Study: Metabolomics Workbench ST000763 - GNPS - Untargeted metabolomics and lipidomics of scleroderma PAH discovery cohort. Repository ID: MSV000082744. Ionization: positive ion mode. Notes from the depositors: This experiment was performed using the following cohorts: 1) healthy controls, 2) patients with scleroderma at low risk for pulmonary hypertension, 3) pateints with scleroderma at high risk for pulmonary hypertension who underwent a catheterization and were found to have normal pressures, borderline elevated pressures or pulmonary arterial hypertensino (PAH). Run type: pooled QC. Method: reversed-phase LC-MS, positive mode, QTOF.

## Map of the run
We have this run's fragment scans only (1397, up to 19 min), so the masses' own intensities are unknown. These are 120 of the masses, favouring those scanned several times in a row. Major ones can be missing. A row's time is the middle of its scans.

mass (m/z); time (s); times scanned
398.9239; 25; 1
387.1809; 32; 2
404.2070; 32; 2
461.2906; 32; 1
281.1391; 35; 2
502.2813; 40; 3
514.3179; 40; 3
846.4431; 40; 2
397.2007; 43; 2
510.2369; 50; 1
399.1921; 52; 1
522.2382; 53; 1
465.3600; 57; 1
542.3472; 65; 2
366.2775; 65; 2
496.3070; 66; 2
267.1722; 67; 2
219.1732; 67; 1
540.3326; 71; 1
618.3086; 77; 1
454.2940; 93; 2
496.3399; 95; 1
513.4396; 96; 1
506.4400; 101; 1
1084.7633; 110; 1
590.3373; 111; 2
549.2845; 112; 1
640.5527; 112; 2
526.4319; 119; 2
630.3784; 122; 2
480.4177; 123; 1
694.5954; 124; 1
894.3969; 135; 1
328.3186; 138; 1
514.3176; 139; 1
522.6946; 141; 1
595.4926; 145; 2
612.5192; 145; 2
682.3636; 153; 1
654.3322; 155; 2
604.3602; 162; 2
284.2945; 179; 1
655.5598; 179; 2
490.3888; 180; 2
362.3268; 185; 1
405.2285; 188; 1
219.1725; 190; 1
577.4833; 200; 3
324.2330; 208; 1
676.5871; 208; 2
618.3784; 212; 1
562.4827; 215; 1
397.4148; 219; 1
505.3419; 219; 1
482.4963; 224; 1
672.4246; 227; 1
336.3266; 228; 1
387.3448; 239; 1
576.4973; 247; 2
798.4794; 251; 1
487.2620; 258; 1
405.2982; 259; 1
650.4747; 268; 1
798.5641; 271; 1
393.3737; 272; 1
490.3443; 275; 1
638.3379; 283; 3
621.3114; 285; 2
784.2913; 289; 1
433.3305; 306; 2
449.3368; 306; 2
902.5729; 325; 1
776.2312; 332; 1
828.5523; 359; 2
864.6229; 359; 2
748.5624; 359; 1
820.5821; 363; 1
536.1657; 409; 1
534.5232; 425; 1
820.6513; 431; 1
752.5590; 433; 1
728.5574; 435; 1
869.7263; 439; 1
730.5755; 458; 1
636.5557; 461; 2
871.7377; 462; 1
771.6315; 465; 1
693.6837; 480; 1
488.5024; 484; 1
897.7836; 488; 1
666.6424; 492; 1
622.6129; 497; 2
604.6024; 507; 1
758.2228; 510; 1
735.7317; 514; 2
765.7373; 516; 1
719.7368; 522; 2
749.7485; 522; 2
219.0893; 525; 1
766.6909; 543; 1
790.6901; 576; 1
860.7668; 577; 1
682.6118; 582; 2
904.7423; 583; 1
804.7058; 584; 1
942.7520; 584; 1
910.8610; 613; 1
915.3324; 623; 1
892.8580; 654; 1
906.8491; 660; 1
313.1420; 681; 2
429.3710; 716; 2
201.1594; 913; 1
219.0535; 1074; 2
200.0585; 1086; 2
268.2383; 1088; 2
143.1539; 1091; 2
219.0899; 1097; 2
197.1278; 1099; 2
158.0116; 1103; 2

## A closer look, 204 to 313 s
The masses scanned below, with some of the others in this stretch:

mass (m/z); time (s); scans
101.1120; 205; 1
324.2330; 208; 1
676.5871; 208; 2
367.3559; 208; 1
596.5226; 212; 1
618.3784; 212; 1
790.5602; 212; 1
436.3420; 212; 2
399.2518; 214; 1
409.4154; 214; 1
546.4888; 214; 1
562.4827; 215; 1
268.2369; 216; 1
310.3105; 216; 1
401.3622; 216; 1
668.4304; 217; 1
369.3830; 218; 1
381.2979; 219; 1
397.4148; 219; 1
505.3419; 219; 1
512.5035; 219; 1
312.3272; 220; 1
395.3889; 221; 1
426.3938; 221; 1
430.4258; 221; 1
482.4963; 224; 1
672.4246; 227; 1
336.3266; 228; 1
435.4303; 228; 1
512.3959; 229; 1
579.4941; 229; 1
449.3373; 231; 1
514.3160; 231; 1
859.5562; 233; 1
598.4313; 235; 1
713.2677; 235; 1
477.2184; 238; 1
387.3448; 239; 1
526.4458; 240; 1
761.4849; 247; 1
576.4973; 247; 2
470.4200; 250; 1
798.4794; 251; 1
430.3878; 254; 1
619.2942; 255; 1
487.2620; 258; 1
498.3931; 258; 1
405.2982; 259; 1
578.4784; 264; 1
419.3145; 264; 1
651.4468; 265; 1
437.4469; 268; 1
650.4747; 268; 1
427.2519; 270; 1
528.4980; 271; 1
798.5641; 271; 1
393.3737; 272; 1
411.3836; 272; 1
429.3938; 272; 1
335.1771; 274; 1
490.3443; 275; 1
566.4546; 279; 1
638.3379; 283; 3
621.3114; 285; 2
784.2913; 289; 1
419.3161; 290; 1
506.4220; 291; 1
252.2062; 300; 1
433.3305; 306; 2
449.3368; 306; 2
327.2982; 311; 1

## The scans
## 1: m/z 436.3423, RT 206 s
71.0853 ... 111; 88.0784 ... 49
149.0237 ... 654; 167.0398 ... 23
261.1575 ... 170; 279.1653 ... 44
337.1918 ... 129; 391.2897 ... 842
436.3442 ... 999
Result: Best ion formula, uncertain: C26H46NO4+. A better scan would help confirm this.

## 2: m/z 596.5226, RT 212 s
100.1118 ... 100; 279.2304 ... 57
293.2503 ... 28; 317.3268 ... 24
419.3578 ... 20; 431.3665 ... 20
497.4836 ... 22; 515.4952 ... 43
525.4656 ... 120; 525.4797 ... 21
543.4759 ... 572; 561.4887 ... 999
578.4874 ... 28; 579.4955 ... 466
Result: Losses from the precursor: NH3 to 579.4955. Best ion formula, uncertain: C36H70NO5+.

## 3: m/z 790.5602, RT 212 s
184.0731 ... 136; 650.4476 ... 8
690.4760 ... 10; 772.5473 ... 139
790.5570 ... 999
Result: Losses from the precursor: H2O to 772.5473. Best ion formula, uncertain: C42H81NO10P+. Likely class: Glycerophospholipids.

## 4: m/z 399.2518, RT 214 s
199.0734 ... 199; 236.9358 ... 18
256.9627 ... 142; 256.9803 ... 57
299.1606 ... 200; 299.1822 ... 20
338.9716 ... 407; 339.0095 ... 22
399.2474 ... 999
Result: Best ion formula, uncertain: C18H40O7P+.

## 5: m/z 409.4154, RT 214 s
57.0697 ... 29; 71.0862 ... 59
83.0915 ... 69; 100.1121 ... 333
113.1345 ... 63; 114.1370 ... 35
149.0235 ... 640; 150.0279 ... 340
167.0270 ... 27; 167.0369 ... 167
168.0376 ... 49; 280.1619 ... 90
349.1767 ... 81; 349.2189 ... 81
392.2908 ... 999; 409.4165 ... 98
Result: Low-mass fragments fit 100.1121 C6H14N+, 71.0862 C5H11+.

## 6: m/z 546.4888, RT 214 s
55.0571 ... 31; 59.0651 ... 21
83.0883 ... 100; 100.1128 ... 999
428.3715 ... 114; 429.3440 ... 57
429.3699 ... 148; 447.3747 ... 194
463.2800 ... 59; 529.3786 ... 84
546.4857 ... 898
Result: Low-mass fragments fit 100.1128 C6H14N+. Formula candidates: C35H64NO3+ 0.41.

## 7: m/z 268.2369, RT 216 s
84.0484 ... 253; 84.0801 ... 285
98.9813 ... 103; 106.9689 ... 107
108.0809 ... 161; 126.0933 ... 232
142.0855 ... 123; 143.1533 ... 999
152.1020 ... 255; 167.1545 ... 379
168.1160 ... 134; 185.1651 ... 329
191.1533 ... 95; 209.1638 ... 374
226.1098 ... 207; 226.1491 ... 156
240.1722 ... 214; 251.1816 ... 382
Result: Losses from the precursor: C3H9N to 209.1638. Low-mass fragments fit 167.1545 C10H19N2+, 143.1533 C8H19N2+, 108.0809 C7H10N+, 84.0801 C5H10N+.

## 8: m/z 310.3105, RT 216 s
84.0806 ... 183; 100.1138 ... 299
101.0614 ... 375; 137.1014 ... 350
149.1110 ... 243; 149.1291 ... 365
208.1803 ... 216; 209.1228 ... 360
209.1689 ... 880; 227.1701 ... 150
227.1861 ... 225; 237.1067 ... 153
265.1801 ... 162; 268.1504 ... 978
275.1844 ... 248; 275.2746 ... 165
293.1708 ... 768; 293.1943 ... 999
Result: Losses from the precursor: H2O + NH3 to 275.2746. Low-mass fragments fit 84.0806 C5H10N+.

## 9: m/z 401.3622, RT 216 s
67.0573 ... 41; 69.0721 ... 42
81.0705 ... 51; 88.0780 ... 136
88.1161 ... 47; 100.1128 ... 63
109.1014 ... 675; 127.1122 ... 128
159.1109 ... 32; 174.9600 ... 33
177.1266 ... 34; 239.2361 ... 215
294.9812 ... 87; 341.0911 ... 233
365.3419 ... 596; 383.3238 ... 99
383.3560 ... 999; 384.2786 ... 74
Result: Losses from the precursor: 2 H2O to 365.3419. Best ion formula, uncertain: C24H49O4+. Another ion of the same compound would help confirm this.

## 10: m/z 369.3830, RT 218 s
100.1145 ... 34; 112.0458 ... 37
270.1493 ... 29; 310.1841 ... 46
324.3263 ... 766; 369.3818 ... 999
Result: Losses from the precursor: C2H7N to 324.3263. Ion C23H49N2O+, likely [M+H]+ of C23H48N2O; structure open. A better scan would help confirm this.
Structure candidates for C23H48N2O [M+H]+, most likely first:
- Stearamidopropyl dimethylamine, CCCCCCCCCCCCCCCCCC(=O)NCCCN(C)C, p=0.41
- N-[4-(dimethylamino)butyl]heptadecanamide, CCCCCCCCCCCCCCCCC(=O)NCCCCN(C)C, p=0.06
- N-[3-(dimethylamino)propyl]-16-methylheptadecanamide, CC(C)CCCCCCCCCCCCCCC(=O)NCCCN(C)C, p=0.05
- not listed, p=0.48

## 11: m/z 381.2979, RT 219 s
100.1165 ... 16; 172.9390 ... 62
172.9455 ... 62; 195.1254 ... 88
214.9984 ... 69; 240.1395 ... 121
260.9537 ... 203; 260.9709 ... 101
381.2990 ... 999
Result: Best ion formula, uncertain: C21H42NaO4+. Another ion of the same compound would help confirm this.

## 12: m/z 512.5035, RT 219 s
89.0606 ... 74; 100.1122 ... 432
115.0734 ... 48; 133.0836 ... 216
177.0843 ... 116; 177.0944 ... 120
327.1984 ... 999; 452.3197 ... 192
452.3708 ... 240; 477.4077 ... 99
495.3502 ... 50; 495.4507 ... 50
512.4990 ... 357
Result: Best ion formula, uncertain: C32H66NO3+. The call may need more than this one scan.

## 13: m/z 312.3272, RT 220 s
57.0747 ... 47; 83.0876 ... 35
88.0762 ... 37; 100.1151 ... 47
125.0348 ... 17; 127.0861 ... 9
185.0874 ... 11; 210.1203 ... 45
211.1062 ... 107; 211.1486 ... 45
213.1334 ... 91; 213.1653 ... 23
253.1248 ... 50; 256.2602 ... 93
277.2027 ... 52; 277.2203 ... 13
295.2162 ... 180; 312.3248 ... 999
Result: Best ion formula, uncertain: C20H42NO+. A better scan would help confirm this.

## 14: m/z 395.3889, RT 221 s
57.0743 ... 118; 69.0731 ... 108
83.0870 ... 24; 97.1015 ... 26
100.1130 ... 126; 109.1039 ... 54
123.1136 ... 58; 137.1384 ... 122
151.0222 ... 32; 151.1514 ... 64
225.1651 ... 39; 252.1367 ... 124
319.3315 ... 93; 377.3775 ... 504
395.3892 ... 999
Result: Losses from the precursor: H2O to 377.3775. Best ion formula, uncertain: C26H51O2+.

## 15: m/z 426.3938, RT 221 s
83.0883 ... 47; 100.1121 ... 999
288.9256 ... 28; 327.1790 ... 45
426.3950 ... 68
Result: Ion formula C26H52NO3+; adduct and structure open.
Structure candidates for C26H51NO3 [M+H]+, most likely first:
- 2-[2-(diethylamino)ethoxy]ethyl 13-cyclopentyltridecanoate, CCN(CC)CCOCCOC(=O)CCCCCCCCCCCCC1CCCC1, p=0.11
- not listed, p=0.89

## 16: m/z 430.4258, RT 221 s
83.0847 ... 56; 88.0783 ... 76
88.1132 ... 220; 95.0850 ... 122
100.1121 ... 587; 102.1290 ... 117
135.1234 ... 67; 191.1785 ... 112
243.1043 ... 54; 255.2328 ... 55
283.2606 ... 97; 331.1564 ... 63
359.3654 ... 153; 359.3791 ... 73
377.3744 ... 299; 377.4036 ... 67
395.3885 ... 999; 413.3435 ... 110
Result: Losses from the precursor: H2O + NH3 to 395.3885. Best ion formula, uncertain: C26H56NO3+.

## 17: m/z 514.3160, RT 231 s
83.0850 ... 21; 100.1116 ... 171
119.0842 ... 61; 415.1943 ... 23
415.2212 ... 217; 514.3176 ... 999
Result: Low-mass fragments fit 100.1116 C6H14N+, 83.0850 C6H11+.

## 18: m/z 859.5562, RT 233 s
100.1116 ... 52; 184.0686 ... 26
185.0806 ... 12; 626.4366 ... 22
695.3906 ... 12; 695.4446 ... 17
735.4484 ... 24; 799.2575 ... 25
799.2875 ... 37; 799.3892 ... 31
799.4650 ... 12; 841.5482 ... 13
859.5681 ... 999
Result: Losses from the precursor: H2O to 841.5482. Low-mass fragments fit 100.1116 C6H14N+.

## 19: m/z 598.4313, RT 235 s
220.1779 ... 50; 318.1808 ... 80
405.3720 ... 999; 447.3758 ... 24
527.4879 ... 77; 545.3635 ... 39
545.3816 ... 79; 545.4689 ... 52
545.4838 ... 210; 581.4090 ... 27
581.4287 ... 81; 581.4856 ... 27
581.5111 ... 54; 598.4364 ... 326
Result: Ion C33H60NO8+, likely [M+NH4]+ of C33H56O8; structure open.
Structure candidates for C33H56O8 [M+NH4]+, most likely first:
- CCCCCCCCCCCCCCCCCCCCCc1cc(O)cc(OC2OC(C(=O)O)C(O)C(O)C2O)c1 (in silico), p=0.21
- not listed, p=0.79

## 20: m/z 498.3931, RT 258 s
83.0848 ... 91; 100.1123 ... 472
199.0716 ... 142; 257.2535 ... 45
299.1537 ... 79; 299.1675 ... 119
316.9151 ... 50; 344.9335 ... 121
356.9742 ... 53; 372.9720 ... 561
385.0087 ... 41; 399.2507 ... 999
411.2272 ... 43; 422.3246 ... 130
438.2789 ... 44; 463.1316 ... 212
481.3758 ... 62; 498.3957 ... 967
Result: Low-mass fragments fit 100.1123 C6H14N+, 83.0848 C6H11+.

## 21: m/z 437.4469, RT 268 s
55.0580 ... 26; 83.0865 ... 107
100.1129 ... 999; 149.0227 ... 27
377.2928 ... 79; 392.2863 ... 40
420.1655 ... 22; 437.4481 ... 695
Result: Ion C28H57N2O+, likely [M+H]+ of C28H56N2O; structure open.

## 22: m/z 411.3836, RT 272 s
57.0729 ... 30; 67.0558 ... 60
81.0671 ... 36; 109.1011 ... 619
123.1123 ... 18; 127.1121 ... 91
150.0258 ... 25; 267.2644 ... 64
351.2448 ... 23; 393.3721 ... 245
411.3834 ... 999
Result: Ion formula C26H51O3+; adduct and structure open. Likely class: Fatty Acyls.

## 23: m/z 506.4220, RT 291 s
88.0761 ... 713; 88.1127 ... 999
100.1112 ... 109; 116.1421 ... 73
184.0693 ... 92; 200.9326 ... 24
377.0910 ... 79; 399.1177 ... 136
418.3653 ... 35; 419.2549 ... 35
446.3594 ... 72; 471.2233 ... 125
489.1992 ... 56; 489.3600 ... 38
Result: Low-mass fragments fit 100.1112 C6H14N+, 88.1127 C5H14N+, 88.0761 C4H10NO+. Formula candidates: C31H56NO4+ 0.42.

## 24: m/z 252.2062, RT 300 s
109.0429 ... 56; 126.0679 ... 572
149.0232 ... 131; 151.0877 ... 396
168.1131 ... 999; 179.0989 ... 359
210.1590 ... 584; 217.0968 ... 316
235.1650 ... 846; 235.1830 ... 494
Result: Losses from the precursor: C3H6 to 210.1590. Best ion formula, uncertain: C14H26N3O+.

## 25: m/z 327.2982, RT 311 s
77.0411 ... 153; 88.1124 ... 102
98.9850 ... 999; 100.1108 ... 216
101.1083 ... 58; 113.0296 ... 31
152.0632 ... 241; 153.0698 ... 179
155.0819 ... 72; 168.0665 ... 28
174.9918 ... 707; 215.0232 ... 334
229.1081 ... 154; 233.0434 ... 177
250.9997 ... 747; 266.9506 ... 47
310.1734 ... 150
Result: Low-mass fragments fit 101.1083 C5H13N2+, 88.1124 C5H14N+.

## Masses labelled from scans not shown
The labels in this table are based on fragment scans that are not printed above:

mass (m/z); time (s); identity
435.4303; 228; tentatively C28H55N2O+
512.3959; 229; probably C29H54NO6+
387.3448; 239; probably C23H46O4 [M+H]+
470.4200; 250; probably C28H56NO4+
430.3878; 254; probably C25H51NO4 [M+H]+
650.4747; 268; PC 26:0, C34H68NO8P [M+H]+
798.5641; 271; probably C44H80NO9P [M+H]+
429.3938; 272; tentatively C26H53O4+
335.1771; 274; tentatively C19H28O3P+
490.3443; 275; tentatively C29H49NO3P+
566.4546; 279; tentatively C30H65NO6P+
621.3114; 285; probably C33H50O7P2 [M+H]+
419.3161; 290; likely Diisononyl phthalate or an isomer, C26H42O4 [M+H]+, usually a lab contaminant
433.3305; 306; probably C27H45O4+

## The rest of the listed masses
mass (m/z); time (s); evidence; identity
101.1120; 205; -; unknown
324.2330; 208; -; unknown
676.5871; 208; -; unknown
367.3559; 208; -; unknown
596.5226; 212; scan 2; tentatively C36H70NO5+
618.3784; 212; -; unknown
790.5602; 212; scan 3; tentatively C42H81NO10P+
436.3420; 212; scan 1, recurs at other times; tentatively C26H46NO4+ (perhaps background, or a peak's tail)
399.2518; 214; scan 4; tentatively C18H40O7P+
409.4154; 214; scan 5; unknown
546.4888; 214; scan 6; unknown
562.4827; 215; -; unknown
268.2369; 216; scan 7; unknown
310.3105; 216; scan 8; unknown
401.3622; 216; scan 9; tentatively C24H49O4+
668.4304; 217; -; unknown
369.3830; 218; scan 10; probably C23H48N2O [M+H]+
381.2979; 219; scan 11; tentatively C21H42NaO4+
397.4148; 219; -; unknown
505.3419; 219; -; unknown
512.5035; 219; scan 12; tentatively C32H66NO3+
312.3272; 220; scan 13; tentatively C20H42NO+
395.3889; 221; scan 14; tentatively C26H51O2+
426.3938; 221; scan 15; C26H52NO3+
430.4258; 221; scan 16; tentatively C26H56NO3+
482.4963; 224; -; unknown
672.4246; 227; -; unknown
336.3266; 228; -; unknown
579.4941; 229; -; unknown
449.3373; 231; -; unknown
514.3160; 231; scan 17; unknown
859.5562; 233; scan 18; unknown
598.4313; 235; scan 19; probably C33H56O8 [M+NH4]+
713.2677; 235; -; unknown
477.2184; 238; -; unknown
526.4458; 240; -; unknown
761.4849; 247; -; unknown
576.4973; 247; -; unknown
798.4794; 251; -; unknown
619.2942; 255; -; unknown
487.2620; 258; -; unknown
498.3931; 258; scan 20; unknown
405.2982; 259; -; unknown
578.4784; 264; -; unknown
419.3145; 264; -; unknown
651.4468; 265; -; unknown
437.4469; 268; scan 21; probably C28H56N2O [M+H]+
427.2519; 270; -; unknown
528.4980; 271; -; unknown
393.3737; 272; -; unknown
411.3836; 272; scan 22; C26H51O3+
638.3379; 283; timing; probably [M+NH4]+ of the molecule that gives 621.3114 (C33H50O7P2)
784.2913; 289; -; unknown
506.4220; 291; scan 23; unknown
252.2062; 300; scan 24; tentatively C14H26N3O+
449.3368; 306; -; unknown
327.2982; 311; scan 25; unknown

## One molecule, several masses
- At 285 s, 2 masses probably come from one molecule, C33H50O7P2: 621.3114 [M+H]+ and 638.3379 [M+NH4]+.